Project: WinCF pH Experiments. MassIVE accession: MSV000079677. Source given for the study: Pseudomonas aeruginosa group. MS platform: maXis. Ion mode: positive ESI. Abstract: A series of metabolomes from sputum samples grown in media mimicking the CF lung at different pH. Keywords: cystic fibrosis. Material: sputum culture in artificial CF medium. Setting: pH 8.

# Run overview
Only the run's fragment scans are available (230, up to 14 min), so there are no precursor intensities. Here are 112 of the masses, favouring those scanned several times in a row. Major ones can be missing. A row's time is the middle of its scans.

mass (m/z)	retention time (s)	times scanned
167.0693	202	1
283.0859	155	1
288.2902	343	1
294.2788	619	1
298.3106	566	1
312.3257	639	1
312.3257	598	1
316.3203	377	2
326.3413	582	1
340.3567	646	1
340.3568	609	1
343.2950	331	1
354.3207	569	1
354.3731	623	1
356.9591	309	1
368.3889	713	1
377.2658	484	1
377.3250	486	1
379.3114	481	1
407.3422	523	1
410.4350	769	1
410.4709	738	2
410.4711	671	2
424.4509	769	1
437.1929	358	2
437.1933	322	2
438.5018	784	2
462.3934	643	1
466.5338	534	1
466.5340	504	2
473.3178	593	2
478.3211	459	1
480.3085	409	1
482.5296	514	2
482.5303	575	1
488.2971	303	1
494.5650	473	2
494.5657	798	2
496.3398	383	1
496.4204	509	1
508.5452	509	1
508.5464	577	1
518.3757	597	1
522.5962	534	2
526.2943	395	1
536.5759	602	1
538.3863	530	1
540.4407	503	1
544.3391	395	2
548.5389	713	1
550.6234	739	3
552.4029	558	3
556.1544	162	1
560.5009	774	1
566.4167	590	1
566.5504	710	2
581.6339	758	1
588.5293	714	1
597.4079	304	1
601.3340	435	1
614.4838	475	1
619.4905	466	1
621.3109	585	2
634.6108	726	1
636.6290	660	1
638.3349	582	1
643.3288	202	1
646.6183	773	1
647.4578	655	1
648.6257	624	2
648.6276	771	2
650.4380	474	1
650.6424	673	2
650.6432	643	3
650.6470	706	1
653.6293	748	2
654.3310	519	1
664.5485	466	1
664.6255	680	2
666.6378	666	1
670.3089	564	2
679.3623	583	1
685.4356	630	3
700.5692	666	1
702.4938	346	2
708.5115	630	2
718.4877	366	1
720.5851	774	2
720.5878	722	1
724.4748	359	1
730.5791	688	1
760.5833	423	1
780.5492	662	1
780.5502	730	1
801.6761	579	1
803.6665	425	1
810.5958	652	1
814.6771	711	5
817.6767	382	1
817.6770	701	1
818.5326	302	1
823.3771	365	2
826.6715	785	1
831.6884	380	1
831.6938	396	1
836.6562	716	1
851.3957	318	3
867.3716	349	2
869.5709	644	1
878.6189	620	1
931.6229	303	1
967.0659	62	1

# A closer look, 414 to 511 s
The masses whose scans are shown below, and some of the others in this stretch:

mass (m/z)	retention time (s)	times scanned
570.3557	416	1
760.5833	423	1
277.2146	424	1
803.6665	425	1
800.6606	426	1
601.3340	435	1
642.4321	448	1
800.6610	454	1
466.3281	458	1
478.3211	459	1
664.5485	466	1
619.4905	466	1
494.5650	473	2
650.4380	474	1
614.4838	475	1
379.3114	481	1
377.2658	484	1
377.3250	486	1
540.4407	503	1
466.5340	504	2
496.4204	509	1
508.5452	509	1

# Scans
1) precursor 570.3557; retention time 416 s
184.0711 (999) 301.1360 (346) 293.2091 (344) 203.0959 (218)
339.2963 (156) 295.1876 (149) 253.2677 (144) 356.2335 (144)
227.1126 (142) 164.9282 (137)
Ion formula probably C30H53NO7P+. A better scan would help confirm this.

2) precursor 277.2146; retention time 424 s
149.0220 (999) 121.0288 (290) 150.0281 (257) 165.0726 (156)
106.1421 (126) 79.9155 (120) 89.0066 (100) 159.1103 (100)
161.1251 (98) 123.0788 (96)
Ion formula probably C18H29O2+. A better scan would help confirm this. Much of the strong signal is not assigned to this ion.

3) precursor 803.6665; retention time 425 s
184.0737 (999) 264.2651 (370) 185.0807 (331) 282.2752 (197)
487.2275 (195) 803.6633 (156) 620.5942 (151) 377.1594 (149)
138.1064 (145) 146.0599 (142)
Ion formula probably C45H92N2O7P+. A better scan would help confirm this.

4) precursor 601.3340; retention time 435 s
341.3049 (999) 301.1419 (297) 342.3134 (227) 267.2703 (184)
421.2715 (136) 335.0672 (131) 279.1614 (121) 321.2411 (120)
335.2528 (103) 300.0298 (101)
Tentatively the lipid LPI 18:0 (C27H53O12P, [M+H]+). Confidence 0.65.
Peak formulas, by exact mass:
421.2715: C21H42O6P+
341.3049: C21H41O3+
321.2411: C20H33O3+

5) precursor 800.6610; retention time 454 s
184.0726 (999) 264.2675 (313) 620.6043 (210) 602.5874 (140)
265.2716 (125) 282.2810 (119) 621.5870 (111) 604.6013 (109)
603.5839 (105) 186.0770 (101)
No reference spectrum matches. No formula scored well.

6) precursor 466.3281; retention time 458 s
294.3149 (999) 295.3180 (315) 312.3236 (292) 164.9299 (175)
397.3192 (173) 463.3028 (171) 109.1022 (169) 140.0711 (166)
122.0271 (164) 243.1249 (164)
Ion formula probably C23H49NO6P+.

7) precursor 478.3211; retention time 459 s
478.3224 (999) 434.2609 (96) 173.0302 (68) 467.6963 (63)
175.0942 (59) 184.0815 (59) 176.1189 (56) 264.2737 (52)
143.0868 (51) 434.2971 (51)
Ion formula probably C33H40N3+. A better scan would help confirm this.

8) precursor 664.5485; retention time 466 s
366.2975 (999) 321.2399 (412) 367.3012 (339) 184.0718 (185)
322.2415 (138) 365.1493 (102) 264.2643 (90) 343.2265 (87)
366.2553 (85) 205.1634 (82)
Ion formula probably C40H74NO6+. A better scan would help confirm this. Confidence 0.79.
Peak formulas, by exact mass:
366.2975: C22H40NO3+
343.2265: C22H31O3+
321.2399: C20H33O3+

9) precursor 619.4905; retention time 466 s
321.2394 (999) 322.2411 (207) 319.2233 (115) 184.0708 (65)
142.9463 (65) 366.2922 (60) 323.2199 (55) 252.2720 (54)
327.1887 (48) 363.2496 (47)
Ion formula probably C38H67O6+. A better scan would help confirm this.

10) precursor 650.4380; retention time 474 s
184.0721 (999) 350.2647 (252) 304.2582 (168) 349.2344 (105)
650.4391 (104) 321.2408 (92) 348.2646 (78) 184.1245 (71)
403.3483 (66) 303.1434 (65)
Likely the lipid PC 25:1;O (C33H64NO9P, [M+H]+). Confidence 0.75.
Peak formulas, by exact mass:
650.4391: precursor
348.2646: C18H39NO3P+
321.2408: C20H33O3+
184.0721: C5H15NO4P+

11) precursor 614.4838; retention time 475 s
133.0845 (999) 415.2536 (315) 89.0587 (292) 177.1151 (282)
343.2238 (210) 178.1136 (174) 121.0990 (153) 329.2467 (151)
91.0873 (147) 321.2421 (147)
Ion formula probably C31H68NO10+.

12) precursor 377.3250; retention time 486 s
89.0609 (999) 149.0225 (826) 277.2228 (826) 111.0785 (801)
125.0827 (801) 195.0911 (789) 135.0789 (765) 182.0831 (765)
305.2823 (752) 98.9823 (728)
Ion formula probably C21H45O5+. The call may need more than this one scan. Much of the strong signal is not assigned to this ion.

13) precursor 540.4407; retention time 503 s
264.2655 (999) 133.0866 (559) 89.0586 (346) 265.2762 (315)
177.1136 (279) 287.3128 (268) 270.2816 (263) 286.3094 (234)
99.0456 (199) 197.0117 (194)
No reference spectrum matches. No formula scored well. Small ions: 133.0866 C6H13O3+, 89.0586 C4H9O2+. Commonly read as 133.0866 (polyethylene glycol unit), 89.0586 (polyethylene glycol unit), though other structures fit.

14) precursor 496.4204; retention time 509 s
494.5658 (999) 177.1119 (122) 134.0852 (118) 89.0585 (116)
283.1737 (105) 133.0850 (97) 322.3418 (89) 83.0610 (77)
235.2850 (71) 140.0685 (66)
Ion formula probably C26H58NO7+.

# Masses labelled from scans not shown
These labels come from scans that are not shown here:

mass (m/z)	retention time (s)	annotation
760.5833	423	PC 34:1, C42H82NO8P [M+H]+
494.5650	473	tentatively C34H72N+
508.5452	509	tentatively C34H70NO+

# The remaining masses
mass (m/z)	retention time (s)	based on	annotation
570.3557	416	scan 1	tentatively C30H53NO7P+
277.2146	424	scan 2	tentatively C18H29O2+ (the spectrum may be mixed)
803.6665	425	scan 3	tentatively C45H92N2O7P+
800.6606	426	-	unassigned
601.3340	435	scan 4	tentatively LPI 18:0, C27H53O12P [M+H]+
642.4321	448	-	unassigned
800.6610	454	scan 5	unassigned
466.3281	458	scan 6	tentatively C23H49NO6P+
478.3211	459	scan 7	tentatively C33H40N3+
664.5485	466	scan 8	tentatively C40H74NO6+
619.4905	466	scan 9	tentatively C38H67O6+
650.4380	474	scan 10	likely PC 25:1;O, C33H64NO9P [M+H]+
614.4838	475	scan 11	tentatively C31H68NO10+
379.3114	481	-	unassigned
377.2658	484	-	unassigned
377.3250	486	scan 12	tentatively C21H45O5+ (the spectrum may be mixed)
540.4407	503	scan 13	unassigned
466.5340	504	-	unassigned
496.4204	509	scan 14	tentatively C26H58NO7+